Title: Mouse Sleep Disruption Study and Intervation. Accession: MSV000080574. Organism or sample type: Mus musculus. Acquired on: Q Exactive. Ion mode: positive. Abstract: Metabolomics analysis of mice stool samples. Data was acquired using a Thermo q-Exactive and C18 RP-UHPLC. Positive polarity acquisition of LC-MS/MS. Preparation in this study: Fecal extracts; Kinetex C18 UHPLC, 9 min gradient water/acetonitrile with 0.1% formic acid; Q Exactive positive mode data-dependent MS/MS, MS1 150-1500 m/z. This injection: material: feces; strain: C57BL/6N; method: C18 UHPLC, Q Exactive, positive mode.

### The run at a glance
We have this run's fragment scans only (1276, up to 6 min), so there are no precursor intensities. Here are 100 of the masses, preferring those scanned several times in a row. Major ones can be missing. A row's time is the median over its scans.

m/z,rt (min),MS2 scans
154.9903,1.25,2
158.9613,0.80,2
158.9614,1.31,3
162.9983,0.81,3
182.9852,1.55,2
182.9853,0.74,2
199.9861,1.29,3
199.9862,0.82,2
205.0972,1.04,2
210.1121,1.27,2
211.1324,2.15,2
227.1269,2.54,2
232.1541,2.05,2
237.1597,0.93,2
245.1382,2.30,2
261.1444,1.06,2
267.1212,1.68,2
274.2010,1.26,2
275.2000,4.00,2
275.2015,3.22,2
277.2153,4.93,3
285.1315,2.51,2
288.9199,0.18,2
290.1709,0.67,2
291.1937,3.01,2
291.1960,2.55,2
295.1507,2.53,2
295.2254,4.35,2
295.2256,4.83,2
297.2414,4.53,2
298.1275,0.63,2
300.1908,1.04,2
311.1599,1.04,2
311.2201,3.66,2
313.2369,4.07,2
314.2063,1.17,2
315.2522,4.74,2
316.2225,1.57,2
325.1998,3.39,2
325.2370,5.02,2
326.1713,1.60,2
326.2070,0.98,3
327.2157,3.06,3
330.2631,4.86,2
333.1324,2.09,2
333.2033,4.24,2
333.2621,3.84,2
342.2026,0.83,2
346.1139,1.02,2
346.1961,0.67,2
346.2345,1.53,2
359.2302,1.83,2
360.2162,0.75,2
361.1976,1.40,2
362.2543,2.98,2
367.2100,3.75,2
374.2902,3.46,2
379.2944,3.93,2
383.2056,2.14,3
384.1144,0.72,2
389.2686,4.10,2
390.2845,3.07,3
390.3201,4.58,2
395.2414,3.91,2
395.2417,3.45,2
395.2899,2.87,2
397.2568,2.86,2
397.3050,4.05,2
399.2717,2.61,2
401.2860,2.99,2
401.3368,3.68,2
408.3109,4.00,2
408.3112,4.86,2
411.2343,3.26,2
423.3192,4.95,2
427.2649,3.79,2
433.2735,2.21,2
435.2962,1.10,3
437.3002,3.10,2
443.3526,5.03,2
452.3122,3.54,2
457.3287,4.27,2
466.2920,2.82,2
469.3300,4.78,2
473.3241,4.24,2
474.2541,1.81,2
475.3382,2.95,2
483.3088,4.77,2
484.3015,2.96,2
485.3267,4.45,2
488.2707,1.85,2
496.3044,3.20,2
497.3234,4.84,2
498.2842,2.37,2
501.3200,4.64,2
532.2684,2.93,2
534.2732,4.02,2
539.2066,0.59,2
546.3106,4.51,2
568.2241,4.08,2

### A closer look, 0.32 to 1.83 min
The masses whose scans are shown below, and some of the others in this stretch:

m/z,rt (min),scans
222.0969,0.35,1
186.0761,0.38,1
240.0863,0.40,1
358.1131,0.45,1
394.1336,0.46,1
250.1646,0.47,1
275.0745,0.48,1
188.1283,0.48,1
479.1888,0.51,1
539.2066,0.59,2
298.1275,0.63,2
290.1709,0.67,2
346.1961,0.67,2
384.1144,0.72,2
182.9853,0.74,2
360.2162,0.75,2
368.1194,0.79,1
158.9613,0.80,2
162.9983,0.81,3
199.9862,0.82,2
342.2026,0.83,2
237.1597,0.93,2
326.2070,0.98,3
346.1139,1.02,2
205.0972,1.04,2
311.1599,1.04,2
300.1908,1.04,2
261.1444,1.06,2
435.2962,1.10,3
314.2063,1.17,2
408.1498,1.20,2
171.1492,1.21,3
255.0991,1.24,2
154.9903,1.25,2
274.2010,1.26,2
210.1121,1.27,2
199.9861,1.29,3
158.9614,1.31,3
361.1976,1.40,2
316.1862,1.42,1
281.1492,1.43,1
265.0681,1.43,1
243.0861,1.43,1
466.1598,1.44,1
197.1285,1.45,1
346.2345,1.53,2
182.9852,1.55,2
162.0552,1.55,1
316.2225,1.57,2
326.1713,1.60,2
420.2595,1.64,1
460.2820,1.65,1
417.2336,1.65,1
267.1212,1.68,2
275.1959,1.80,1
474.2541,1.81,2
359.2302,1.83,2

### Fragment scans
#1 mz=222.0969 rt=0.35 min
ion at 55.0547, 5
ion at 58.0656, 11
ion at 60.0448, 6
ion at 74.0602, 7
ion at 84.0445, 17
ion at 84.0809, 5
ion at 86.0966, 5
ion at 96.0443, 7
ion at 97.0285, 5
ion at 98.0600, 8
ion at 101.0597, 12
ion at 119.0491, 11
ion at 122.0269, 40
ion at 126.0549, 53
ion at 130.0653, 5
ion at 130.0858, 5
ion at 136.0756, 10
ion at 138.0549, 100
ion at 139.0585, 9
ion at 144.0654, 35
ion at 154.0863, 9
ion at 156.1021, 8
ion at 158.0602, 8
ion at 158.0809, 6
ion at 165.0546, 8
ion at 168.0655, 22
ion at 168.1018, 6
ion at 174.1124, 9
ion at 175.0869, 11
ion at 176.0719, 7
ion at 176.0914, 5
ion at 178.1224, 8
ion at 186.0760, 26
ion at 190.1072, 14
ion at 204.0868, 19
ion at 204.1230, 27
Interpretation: Likely N-acetylglucosamine, CC(=O)NC1C(O)OC(CO)C(O)C1O or a close isomer (C8H15NO6, [M+H]+). Confidence 0.82.
Chance of each structure for C8H15NO6 [M+H]+:
  N-acetylglucosamine, CC(=O)NC1C(O)OC(CO)C(O)C1O: 48%
  N-Acetyl-D-Mannosamine, CC(=O)NC(C=O)C(O)C(O)C(O)CO: 15%
  none of these: 37%
Assigned peaks:
  204.0868 = C8H14NO5+ (H2O lost)
  186.0760 = C8H12NO4+ (2 H2O lost)
  168.0655 = C8H10NO3+ (3 H2O lost)
  158.0809 = C7H12NO3+ (CH2O2 + H2O lost)
  144.0654 = C6H10NO3+ (C2H6O3 lost)
  138.0549 = C7H8NO2+
  130.0858 = C6H12NO2+ (C2H4O4 lost)
  126.0549 = C6H8NO2+
  101.0597 = C5H9O2+ (C3H7NO4 lost)
  98.0600 = C5H8NO+ (C3H8O5 lost)
  97.0285 = C5H5O2+
  96.0443 = C5H6NO+
  86.0966 = C5H12N+ (C3H4O6 lost)
  84.0809 = C5H10N+ (C3H6O6 lost)
  84.0445 = C4H6NO+ (C4H10O5 lost)
  74.0602 = C3H8NO+ (C5H8O5 lost)
  60.0448 = C2H6NO+ (C6H10O5 lost)
  58.0656 = C3H8N+ (C5H8O6 lost)
  55.0547 = C4H7+ (C4H9NO6 lost)

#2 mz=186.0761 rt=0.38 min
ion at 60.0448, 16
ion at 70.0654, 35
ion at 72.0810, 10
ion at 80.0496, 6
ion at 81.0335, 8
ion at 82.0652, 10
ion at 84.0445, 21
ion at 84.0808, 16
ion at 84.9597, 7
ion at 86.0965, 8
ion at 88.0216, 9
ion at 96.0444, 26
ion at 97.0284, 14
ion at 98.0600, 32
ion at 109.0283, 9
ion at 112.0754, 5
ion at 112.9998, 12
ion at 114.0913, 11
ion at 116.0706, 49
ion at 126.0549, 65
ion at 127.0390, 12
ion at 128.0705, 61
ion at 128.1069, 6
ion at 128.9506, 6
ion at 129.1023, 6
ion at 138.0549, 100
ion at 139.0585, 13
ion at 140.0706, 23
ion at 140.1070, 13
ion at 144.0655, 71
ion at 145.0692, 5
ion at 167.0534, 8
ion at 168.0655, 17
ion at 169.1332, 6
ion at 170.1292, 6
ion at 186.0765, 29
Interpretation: Appears at about the same time as scan 1, and together they fit one molecule, C8H15NO6, as [M+H]+ there and [M+H-2H2O]+ here. So this ion is probably C8H12NO4+.
Assigned peaks:
  186.0765 = C8H12NO4+ precursor
  168.0655 = C8H10NO3+ (H2O lost)
  144.0655 = C6H10NO3+ (C2H2O lost)
  140.0706 = C7H10NO2+ (CH2O2 lost)
  138.0549 = C7H8NO2+ (CH4O2 lost)
  128.0705 = C6H10NO2+ (C2H2O2 lost)
  127.0390 = C6H7O3+ (C2H5NO lost)
  126.0549 = C6H8NO2+ (C2H4O2 lost)
  116.0706 = C5H10NO2+ (C3H2O2 lost)
  114.0913 = C6H12NO+ (C2O3 lost)
  112.0754 = C6H10NO+ (C2H2O3 lost)
  109.0283 = C6H5O2+ (C2H7NO2 lost)
  98.0600 = C5H8NO+ (C3H4O3 lost)
  97.0284 = C5H5O2+ (C3H7NO2 lost)
  96.0444 = C5H6NO+ (C3H6O3 lost)
  86.0965 = C5H12N+ (C3O4 lost)
  84.0808 = C5H10N+ (C3H2O4 lost)
  84.0445 = C4H6NO+ (C4H6O3 lost)
  82.0652 = C5H8N+ (C3H4O4 lost)
  81.0335 = C5H5O+ (C3H7NO3 lost)
  80.0496 = C5H6N+ (C3H6O4 lost)
  72.0810 = C4H10N+ (C4H2O4 lost)
  70.0654 = C4H8N+ (C4H4O4 lost)
  60.0448 = C2H6NO+ (C6H6O3 lost)

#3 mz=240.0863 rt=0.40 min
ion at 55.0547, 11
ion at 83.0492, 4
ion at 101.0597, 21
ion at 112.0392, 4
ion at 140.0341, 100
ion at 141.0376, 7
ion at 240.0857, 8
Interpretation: Ion C11H14NO5+, likely [M+H]+ of C11H13NO5; structure open. Confidence 0.95. Class: Pyridines and derivatives.
Assigned peaks:
  240.0857 = C11H14NO5+ precursor
  140.0341 = C6H6NO3+ (C5H8O2 lost)
  112.0392 = C5H6NO2+ (C6H8O3 lost)
  101.0597 = C5H9O2+ (C6H5NO3 lost)
  83.0492 = C5H7O+ (C6H7NO4 lost)
  55.0547 = C4H7+ (C7H7NO5 lost)

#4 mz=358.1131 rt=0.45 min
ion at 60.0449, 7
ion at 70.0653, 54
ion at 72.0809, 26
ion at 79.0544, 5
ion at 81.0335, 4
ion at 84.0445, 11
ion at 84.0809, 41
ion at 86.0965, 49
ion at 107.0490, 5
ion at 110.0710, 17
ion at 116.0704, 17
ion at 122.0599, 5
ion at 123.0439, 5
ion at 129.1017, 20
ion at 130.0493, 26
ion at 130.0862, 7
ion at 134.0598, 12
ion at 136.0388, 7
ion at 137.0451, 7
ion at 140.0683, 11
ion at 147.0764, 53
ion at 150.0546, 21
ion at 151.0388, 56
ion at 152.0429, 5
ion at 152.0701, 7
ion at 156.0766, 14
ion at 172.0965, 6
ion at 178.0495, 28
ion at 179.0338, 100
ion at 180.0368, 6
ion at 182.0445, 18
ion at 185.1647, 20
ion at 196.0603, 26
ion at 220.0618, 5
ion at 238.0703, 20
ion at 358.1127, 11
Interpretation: The ion is C15H20NO9+. Confidence 1.00. Class: Carboxylic acids and derivatives.
Assigned peaks:
  358.1127 = C15H20NO9+ precursor
  238.0703 = C11H12NO5+ (C4H8O4 lost)
  220.0618 = C11H10NO4+ (C4H10O5 lost)
  196.0603 = C9H10NO4+ (C6H10O5 lost)
  182.0445 = C8H8NO4+ (C7H12O5 lost)
  179.0338 = C9H7O4+ (C6H13NO5 lost)
  178.0495 = C9H8NO3+ (C6H12O6 lost)
  172.0965 = C8H14NO3+ (C7H6O6 lost)
  152.0701 = C8H10NO2+
  151.0388 = C8H7O3+
  150.0546 = C8H8NO2+
  137.0451 = C4H9O5+
  136.0388 = C7H6NO2+
  134.0598 = C8H8NO+
  130.0862 = C6H12NO2+
  130.0493 = C5H8NO3+
  123.0439 = C7H7O2+
  122.0599 = C7H8NO+
  116.0704 = C5H10NO2+
  107.0490 = C7H7O+
  86.0965 = C5H12N+
  84.0809 = C5H10N+
  84.0445 = C4H6NO+
  81.0335 = C5H5O+
  79.0544 = C6H7+
  72.0809 = C4H10N+
  70.0653 = C4H8N+
  60.0449 = C2H6NO+

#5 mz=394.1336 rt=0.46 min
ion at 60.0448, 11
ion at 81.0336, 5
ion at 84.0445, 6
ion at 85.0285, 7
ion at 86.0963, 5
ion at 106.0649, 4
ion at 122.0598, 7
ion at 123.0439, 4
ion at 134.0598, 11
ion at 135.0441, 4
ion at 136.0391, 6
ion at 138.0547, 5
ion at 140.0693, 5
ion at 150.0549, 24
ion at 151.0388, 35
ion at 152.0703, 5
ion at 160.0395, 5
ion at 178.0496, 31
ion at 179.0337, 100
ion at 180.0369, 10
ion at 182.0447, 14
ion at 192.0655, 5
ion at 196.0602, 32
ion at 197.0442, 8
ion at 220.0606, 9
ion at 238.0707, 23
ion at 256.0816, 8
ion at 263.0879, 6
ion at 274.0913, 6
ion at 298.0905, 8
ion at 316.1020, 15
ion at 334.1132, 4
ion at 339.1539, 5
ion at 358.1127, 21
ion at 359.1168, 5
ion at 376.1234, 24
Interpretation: Tentatively CC(=O)NC1C(O)CC(O)(C(=O)O)OC1C(OC(C)=O)C(O)COC(C)=O or a related isomer (C15H23NO11, [M+H]+). Confidence 0.51.
Chance of each structure for C15H23NO11 [M+H]+:
  CC(=O)NC1C(O)CC(O)(C(=O)O)OC1C(OC(C)=O)C(O)COC(C)=O: 37%
  CC(=O)NC1C(O)CC(O)(C(=O)O)OC1C(O)C(COC(C)=O)OC(C)=O: 14%
  CC(=O)NC(C(O)CC(=O)C(=O)O)C(O)C(OC(C)=O)C(O)COC(C)=O: 6%
  CC(=O)NC(C(O)CC(=O)C(=O)O)C(O)C(O)C(COC(C)=O)OC(C)=O: 4%
  none of these: 39%
Assigned peaks:
  376.1234 = C15H22NO10+ (H2O lost)
  358.1127 = C15H20NO9+ (2 H2O lost)
  334.1132 = C13H20NO9+ (C2H4O2 lost)
  316.1020 = C13H18NO8+ (C2H6O3 lost)
  298.0905 = C13H16NO7+
  274.0913 = C11H16NO7+ (C4H8O4 lost)
  256.0816 = C11H14NO6+ (C4H10O5 lost)
  197.0442 = C9H9O5+ (C6H15NO6 lost)
  196.0602 = C9H10NO4+ (C6H14O7 lost)
  192.0655 = C10H10NO3+
  182.0447 = C8H8NO4+
  179.0337 = C9H7O4+
  178.0496 = C9H8NO3+
  160.0395 = C9H6NO2+
  152.0703 = C8H10NO2+
  151.0388 = C8H7O3+
  150.0549 = C8H8NO2+
  140.0693 = C7H10NO2+
  138.0547 = C7H8NO2+
  136.0391 = C7H6NO2+
  135.0441 = C8H7O2+
  134.0598 = C8H8NO+
  123.0439 = C7H7O2+
  122.0598 = C7H8NO+
  106.0649 = C7H8N+
  86.0963 = C5H12N+
  85.0285 = C4H5O2+
  84.0445 = C4H6NO+
  81.0336 = C5H5O+
  60.0448 = C2H6NO+

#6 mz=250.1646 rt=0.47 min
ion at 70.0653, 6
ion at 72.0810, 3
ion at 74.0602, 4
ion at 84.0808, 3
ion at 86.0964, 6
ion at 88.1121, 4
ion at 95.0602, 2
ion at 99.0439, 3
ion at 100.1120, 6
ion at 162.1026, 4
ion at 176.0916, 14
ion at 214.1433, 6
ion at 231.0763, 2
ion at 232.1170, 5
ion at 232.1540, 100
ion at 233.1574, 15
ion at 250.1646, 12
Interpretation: Ion C11H24NO5+, likely [M+H]+ of C11H23NO5; structure open. Confidence 0.98. Class: Organooxygen compounds.
Chance of each structure for C11H23NO5 [M+H]+:
  3-[butyl(methyl)amino]-6-(hydroxymethyl)oxane-2,4,5-triol, CCCCN(C)C1C(O)OC(CO)C(O)C1O: 24%
  3,4,5,6-tetrahydroxy-2-(pentylamino)hexanal, CCCCCNC(C=O)C(O)C(O)C(O)CO: 11%
  CCC(C)N(C)C1C(O)OC(CO)C(O)C1O: 4%
  none of these: 61%
Assigned peaks:
  250.1646 = C11H24NO5+ precursor
  232.1540 = C11H22NO4+ (H2O lost)
  214.1433 = C11H20NO3+ (2 H2O lost)
  176.0916 = C7H14NO4+ (C4H10O lost)
  100.1120 = C6H14N+ (C5H10O5 lost)
  86.0964 = C5H12N+ (C6H12O5 lost)
  74.0602 = C3H8NO+ (C8H16O4 lost)
  70.0653 = C4H8N+ (C7H16O5 lost)

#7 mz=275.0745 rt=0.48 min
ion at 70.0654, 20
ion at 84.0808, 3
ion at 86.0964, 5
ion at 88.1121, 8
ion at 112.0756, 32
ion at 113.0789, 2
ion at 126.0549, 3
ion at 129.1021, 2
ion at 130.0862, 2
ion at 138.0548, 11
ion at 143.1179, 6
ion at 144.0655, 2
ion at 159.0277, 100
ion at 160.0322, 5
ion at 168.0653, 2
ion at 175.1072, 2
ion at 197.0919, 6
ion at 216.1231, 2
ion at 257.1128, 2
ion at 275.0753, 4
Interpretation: Ion C10H12N4NaO4+, likely [M+Na]+ of C10H12N4O4; structure open. Confidence 0.92.
Chance of each structure for C10H12N4O4 [M+Na]+:
  Deoxyinosine, O=c1[nH]cnc2c1ncn2C1CC(O)C(CO)O1: 28%
  none of these: 72%
Assigned peaks:
  275.0753 = C10H12N4NaO4+ precursor
  159.0277 = C5H4N4NaO+ (C5H8O3 lost)
  138.0548 = C7H8NO2+ (C3H4N3NaO2 lost)
  112.0756 = C6H10NO+ (C4H2N3NaO3 lost)
  70.0654 = C4H8N+

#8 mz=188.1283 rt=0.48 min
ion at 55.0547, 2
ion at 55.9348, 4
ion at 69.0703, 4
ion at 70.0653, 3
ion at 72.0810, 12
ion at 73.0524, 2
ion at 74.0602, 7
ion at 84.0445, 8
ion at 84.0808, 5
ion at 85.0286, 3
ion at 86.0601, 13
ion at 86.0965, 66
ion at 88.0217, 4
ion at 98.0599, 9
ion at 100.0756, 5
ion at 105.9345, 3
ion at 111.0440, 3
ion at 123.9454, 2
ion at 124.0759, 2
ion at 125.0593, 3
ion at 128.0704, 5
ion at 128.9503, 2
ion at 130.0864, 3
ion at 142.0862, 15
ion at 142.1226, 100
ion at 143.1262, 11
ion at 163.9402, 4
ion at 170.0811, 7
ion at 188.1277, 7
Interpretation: Ion C9H18NO3+, likely [M+H]+ of C9H17NO3; structure open. Confidence 0.95. Class: Carboxylic acids and derivatives.
Chance of each structure for C9H17NO3 [M+H]+:
  4-methyl-2-(propanoylamino)pentanoic acid, CCC(=O)NC(CC(C)C)C(=O)O: 5%
  4-methyl-2-(2-oxopropylamino)pentanoic acid, CC(=O)CNC(CC(C)C)C(=O)O: 5%
  3-methyl-2-(propanoylamino)pentanoic acid, CCC(=O)NC(C(=O)O)C(C)CC (in silico): 4%
  none of these: 86%
Assigned peaks:
  188.1277 = C9H18NO3+ precursor
  142.1226 = C8H16NO+ (CH2O2 lost)
  142.0862 = C7H12NO2+ (C2H6O lost)
  128.0704 = C6H10NO2+ (C3H8O lost)
  100.0756 = C5H10NO+ (C4H8O2 lost)
  98.0599 = C5H8NO+ (C4H10O2 lost)
  86.0965 = C5H12N+ (C4H6O3 lost)
  86.0601 = C4H8NO+ (C5H10O2 lost)
  84.0808 = C5H10N+ (C4H8O3 lost)
  84.0445 = C4H6NO+ (C5H12O2 lost)
  74.0602 = C3H8NO+ (C6H10O2 lost)
  72.0810 = C4H10N+ (C5H8O3 lost)

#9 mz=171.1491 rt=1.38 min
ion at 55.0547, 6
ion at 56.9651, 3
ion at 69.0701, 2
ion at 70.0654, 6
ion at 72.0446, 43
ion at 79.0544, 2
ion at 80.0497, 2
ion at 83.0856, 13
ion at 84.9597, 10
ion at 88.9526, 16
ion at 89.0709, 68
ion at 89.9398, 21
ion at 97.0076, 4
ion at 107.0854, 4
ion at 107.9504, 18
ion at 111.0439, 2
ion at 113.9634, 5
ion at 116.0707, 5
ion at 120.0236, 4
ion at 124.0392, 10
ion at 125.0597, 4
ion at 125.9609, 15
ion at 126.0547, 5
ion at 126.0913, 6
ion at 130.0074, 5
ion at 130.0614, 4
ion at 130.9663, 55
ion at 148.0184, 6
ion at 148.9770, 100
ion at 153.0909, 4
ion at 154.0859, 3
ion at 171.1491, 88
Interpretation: Tentative composition C9H19N2O+. Some main peaks are unassigned, so the spectrum may be mixed.

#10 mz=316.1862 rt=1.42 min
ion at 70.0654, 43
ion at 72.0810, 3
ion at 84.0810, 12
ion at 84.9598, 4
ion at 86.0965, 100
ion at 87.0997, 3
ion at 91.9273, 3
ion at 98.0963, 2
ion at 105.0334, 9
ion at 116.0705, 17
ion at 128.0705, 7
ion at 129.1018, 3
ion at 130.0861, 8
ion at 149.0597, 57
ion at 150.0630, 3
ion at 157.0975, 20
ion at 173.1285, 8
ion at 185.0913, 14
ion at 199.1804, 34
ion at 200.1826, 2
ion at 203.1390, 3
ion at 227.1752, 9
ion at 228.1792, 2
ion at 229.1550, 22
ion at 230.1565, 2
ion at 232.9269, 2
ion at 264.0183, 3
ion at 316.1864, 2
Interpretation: Tentatively Ser-Pro-Ile, CCC(C)C(NC(=O)C1CCCN1C(=O)C(N)CO)C(=O)O or a related isomer (C14H25N3O5, [M+H]+). Confidence 0.50.
Chance of each structure for C14H25N3O5 [M+H]+:
  Ser-Pro-Ile, CCC(C)C(NC(=O)C1CCCN1C(=O)C(N)CO)C(=O)O: 13%
  none of these: 87%
Assigned peaks:
  316.1864 = C14H26N3O5+ precursor
  229.1550 = C11H21N2O3+ (C3H5NO2 lost)
  227.1752 = C12H23N2O2+ (C2H3NO3 lost)
  199.1804 = C11H23N2O+ (C3H3NO4 lost)
  185.0913 = C8H13N2O3+ (C6H13NO2 lost)
  173.1285 = C8H17N2O2+ (C6H9NO3 lost)
  157.0975 = C7H13N2O2+ (C7H13NO3 lost)
  149.0597 = C9H9O2+
  130.0861 = C6H12NO2+ (C8H14N2O3 lost)
  128.0705 = C6H10NO2+ (C8H16N2O3 lost)
  116.0705 = C5H10NO2+
  105.0334 = C7H5O+
  86.0965 = C5H12N+
  84.0810 = C5H10N+
  70.0654 = C4H8N+

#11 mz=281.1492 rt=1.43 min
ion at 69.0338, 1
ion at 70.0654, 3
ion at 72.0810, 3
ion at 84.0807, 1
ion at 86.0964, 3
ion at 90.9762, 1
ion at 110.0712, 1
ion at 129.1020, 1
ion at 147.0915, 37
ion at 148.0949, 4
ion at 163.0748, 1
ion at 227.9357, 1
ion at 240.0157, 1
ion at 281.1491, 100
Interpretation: Ion C14H21N2O4+, likely [M+H]+ of C14H20N2O4; structure open. Confidence 0.71.
Assigned peaks:
  281.1491 = C14H21N2O4+ precursor
  147.0915 = C9H11N2+ (C5H10O4 lost)
  86.0964 = C5H12N+ (C9H9NO4 lost)
  84.0807 = C5H10N+ (C9H11NO4 lost)
  72.0810 = C4H10N+
  70.0654 = C4H8N+

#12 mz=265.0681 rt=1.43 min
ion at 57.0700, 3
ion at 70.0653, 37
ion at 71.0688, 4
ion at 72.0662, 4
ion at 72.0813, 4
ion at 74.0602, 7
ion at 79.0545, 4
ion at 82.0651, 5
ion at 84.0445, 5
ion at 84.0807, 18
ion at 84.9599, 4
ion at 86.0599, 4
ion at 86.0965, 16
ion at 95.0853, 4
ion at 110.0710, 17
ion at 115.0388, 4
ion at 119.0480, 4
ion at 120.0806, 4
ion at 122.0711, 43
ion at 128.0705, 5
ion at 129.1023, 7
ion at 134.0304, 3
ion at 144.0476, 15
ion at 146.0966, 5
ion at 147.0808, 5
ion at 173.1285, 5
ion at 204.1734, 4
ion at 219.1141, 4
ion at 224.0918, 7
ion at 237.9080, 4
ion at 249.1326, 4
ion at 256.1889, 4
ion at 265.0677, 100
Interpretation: Tentative composition C12H10N4NaO2+. Another ion of the same compound would help confirm this.

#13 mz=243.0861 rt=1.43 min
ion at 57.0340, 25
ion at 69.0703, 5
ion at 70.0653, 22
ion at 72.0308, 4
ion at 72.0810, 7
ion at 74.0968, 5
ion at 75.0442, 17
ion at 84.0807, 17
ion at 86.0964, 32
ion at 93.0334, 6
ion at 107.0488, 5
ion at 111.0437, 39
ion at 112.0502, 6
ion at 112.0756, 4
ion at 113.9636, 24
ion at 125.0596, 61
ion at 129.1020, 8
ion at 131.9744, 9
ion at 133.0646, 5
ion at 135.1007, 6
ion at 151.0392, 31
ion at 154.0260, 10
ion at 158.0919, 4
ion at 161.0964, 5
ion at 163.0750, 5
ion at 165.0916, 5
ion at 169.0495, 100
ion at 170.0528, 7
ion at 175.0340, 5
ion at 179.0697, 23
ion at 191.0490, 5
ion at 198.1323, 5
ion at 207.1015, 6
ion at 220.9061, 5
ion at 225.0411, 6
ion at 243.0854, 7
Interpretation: Neutral losses: CH2O2 + H2O to 179.0697, C5H8O4 to 111.0437. By mass alone: 84.0807 C5H10N+, 75.0442 C3H7O2+, 72.0810 C4H10N+, 70.0653 C4H8N+, 69.0703 C5H9+, 57.0340 C3H5O+.

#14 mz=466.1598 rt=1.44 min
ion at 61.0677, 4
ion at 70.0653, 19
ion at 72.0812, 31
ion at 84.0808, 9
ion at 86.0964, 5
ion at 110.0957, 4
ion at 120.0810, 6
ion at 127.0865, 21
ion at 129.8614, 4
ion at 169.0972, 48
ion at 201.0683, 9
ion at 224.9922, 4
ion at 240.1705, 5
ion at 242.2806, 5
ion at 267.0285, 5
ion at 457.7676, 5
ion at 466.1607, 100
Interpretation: Tentative formulas, best first: C24H24N3O7+ 0.13. By mass alone: 120.0810 C8H10N+, 86.0964 C5H12N+, 84.0808 C5H10N+, 72.0812 C4H10N+, 70.0653 C4H8N+.

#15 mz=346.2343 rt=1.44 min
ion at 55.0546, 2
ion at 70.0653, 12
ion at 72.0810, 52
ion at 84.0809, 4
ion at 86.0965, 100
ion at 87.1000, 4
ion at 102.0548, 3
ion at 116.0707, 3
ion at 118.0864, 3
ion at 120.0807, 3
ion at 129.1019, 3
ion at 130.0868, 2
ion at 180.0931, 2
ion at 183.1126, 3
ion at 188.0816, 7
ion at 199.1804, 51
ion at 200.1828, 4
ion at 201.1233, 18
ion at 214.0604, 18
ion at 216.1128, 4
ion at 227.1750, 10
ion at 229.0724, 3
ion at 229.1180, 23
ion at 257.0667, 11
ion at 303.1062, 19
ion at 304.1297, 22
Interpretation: Tentatively Leu-Thr-Ile, CCC(C)C(NC(=O)C(NC(=O)C(N)CC(C)C)C(C)O)C(=O)O or a related isomer (C16H31N3O5, [M+H]+). Confidence 0.51.
Assigned peaks:
  229.1180 = C10H17N2O4+ (C6H15NO lost)
  227.1750 = C12H23N2O2+ (C4H9NO3 lost)
  201.1233 = C9H17N2O3+ (C7H15NO2 lost)
  199.1804 = C11H23N2O+ (C5H9NO4 lost)
  188.0816 = C10H10N3O+
  86.0965 = C5H12N+
  72.0810 = C4H10N+
  70.0653 = C4H8N+

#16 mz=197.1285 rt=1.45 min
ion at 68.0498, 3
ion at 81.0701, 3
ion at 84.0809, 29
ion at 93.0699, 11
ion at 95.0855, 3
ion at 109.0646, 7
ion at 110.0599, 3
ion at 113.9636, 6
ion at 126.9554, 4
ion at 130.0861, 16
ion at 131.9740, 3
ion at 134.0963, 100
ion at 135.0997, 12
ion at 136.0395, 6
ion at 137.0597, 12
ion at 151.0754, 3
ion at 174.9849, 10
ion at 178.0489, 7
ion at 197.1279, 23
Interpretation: [M+H]+ of C10H16N2O2; best candidate, uncertain: alpha-Amino-1H-pyrrole-1-hexanoic acid, NC(CCCCn1cccc1)C(=O)O. Confidence 0.60. Class: Carboxylic acids and derivatives.
Chance of each structure for C10H16N2O2 [M+H]+:
  alpha-Amino-1H-pyrrole-1-hexanoic acid, NC(CCCCn1cccc1)C(=O)O: 60%
  Amyclenomycin, NC1C=CC(CCC(N)C(=O)O)C=C1: 6%
  none of these: 34%
Assigned peaks:
  197.1279 = C10H17N2O2+ precursor
  137.0597 = C8H9O2+ (C2H8N2 lost)
  134.0963 = C9H12N+ (CH5NO2 lost)
  130.0861 = C6H12NO2+ (C4H5N lost)
  109.0646 = C7H9O+ (C3H8N2O lost)
  93.0699 = C7H9+ (C3H8N2O2 lost)
  84.0809 = C5H10N+ (C5H7NO2 lost)

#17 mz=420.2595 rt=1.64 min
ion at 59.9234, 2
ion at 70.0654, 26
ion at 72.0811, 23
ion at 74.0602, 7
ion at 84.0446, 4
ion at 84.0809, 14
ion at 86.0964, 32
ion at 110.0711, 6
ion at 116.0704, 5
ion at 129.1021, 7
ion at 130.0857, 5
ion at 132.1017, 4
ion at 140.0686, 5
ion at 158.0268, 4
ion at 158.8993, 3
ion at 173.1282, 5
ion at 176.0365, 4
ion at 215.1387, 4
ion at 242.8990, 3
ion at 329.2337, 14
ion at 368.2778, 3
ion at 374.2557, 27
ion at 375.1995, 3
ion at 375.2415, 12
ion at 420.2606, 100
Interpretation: Tentative composition C20H38NO8+. This spectrum alone may not be enough to confirm it. Confidence 0.53.
Assigned peaks:
  420.2606 = C20H38NO8+ precursor
  375.1995 = C18H31O8+ (C2H7N lost)
  374.2557 = C19H36NO6+ (CH2O2 lost)
  329.2337 = C18H33O5+ (C2H5NO3 lost)

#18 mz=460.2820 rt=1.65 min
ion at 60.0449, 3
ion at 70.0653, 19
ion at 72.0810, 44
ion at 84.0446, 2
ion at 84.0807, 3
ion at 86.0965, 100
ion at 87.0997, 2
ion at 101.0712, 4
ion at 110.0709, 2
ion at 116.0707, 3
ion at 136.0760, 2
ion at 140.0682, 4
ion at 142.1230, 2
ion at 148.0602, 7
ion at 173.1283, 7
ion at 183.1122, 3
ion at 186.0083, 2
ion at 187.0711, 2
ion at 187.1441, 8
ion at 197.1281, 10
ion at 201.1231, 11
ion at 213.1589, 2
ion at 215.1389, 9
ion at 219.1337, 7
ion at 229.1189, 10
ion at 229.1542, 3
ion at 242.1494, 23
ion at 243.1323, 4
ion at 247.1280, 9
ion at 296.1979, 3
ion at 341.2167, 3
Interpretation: By mass alone: 86.0965 C5H12N+, 72.0810 C4H10N+, 70.0653 C4H8N+.

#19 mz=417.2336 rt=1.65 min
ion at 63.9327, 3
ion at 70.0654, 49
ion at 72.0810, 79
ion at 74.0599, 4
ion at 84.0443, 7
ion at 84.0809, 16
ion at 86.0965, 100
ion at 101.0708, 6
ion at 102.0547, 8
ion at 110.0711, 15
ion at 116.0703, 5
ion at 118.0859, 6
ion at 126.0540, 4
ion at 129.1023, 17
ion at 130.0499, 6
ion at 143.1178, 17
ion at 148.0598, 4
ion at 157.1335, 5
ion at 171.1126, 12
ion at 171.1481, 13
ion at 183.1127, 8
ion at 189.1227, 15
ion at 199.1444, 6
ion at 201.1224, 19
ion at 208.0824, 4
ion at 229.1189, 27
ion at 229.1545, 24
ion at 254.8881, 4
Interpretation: Ion C18H33N4O7+, likely [M+H]+ of C18H32N4O7; structure open. This scan alone may not settle the call. Confidence 0.93.
Assigned peaks:
  229.1545 = C11H21N2O3+ (C7H12N2O4 lost)
  229.1189 = C10H17N2O4+ (C8H16N2O3 lost)
  201.1224 = C9H17N2O3+
  199.1444 = C10H19N2O2+
  189.1227 = C8H17N2O3+
  183.1127 = C9H15N2O2+
  171.1481 = C9H19N2O+
  171.1126 = C8H15N2O2+
  157.1335 = C8H17N2O+
  148.0598 = C5H10NO4+
  143.1178 = C7H15N2O+
  130.0499 = C5H8NO3+
  129.1023 = C6H13N2O+
  126.0540 = C6H8NO2+
  118.0859 = C5H12NO2+
  116.0703 = C5H10NO2+
  110.0711 = C5H8N3+
  102.0547 = C4H8NO2+
  101.0708 = C4H9N2O+
  86.0965 = C5H12N+
  84.0809 = C5H10N+
  84.0443 = C4H6NO+
  74.0599 = C3H8NO+
  72.0810 = C4H10N+
  70.0654 = C4H8N+

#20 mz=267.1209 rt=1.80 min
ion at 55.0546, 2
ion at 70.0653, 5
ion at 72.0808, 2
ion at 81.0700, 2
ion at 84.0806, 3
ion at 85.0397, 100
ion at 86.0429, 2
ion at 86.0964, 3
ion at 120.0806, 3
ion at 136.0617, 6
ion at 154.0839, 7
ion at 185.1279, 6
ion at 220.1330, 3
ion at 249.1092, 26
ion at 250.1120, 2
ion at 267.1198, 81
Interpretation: Tentative composition C12H20NaO5+. Another ion of the same compound would help confirm this.

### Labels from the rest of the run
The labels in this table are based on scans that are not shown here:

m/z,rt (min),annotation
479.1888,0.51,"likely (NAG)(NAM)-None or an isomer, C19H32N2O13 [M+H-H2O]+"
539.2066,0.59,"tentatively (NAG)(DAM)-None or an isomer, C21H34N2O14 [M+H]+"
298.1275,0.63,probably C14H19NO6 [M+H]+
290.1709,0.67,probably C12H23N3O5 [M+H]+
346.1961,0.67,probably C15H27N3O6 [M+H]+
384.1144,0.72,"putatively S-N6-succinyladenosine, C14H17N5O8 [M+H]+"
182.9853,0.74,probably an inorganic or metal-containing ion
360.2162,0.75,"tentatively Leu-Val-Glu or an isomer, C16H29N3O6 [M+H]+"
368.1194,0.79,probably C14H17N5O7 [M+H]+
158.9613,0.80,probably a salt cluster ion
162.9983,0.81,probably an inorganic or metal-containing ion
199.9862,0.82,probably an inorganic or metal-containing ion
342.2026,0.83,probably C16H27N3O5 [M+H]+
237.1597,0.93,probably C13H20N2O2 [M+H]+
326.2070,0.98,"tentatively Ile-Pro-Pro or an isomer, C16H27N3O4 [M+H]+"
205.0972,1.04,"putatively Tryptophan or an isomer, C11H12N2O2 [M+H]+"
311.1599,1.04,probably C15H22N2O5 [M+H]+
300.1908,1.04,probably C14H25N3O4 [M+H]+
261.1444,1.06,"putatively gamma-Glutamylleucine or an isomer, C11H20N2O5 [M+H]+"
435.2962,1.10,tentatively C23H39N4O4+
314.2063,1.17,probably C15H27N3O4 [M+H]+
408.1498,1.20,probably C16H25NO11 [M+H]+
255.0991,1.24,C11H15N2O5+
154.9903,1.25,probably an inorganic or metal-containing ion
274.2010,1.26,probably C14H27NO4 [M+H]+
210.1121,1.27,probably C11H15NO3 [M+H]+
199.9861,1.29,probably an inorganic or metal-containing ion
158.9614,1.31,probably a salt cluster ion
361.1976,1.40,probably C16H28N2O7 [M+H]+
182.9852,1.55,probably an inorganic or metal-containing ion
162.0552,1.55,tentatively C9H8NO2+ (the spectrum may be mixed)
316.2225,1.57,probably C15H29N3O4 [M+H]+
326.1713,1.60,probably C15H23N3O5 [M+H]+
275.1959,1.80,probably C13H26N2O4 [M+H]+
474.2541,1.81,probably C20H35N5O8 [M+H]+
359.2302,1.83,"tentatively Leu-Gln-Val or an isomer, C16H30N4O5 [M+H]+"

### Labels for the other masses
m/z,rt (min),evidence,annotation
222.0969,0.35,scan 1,"likely N-acetylglucosamine or an isomer, C8H15NO6 [M+H]+"
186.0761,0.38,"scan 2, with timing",probably [M+H-2H2O]+ of the molecule that gives 222.0969 (likely N-acetylglucosamine or an isomer)
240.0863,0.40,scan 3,probably C11H13NO5 [M+H]+
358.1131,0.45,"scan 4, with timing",probably [M+H-2H2O]+ of the molecule that gives 394.1336 (C15H23NO11)
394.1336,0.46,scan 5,"tentatively CC(=O)NC1C(O)CC(O)(C(=O)O)OC1C(OC(C)=O)C(O)COC(C)=O or an isomer, C15H23NO11 [M+H]+"
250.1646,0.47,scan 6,probably C11H23NO5 [M+H]+
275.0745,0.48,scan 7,probably C10H12N4O4 [M+Na]+
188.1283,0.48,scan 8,probably C9H17NO3 [M+H]+
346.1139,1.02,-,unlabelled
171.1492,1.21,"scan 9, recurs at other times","tentatively C9H19N2O+ (the spectrum may be mixed) (perhaps background, or a peak's tail)"
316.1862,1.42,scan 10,"tentatively Ser-Pro-Ile or an isomer, C14H25N3O5 [M+H]+"
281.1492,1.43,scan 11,probably C14H20N2O4 [M+H]+
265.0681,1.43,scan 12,tentatively C12H10N4NaO2+
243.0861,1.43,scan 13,unlabelled
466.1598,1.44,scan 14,unlabelled
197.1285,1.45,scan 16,"tentatively alpha-Amino-1H-pyrrole-1-hexanoic acid, C10H16N2O2 [M+H]+"
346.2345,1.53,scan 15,"tentatively Leu-Thr-Ile or an isomer, C16H31N3O5 [M+H]+"
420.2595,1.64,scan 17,tentatively C20H38NO8+
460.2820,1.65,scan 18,unlabelled
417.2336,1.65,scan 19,probably C18H32N4O7 [M+H]+
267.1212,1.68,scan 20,tentatively C12H20NaO5+

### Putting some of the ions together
- At 0.35 min, 2 masses probably come from one molecule, likely N-acetylglucosamine or an isomer (C8H15NO6): 222.0969 [M+H]+ and 186.0761 [M+H-2H2O]+.
- At 0.46 min, 2 masses probably come from one molecule, tentatively CC(=O)NC1C(O)CC(O)(C(=O)O)OC1C(OC(C)=O)C(O)COC(C)=O or an isomer (C15H23NO11): 394.1336 [M+H]+ and 358.1131 [M+H-2H2O]+.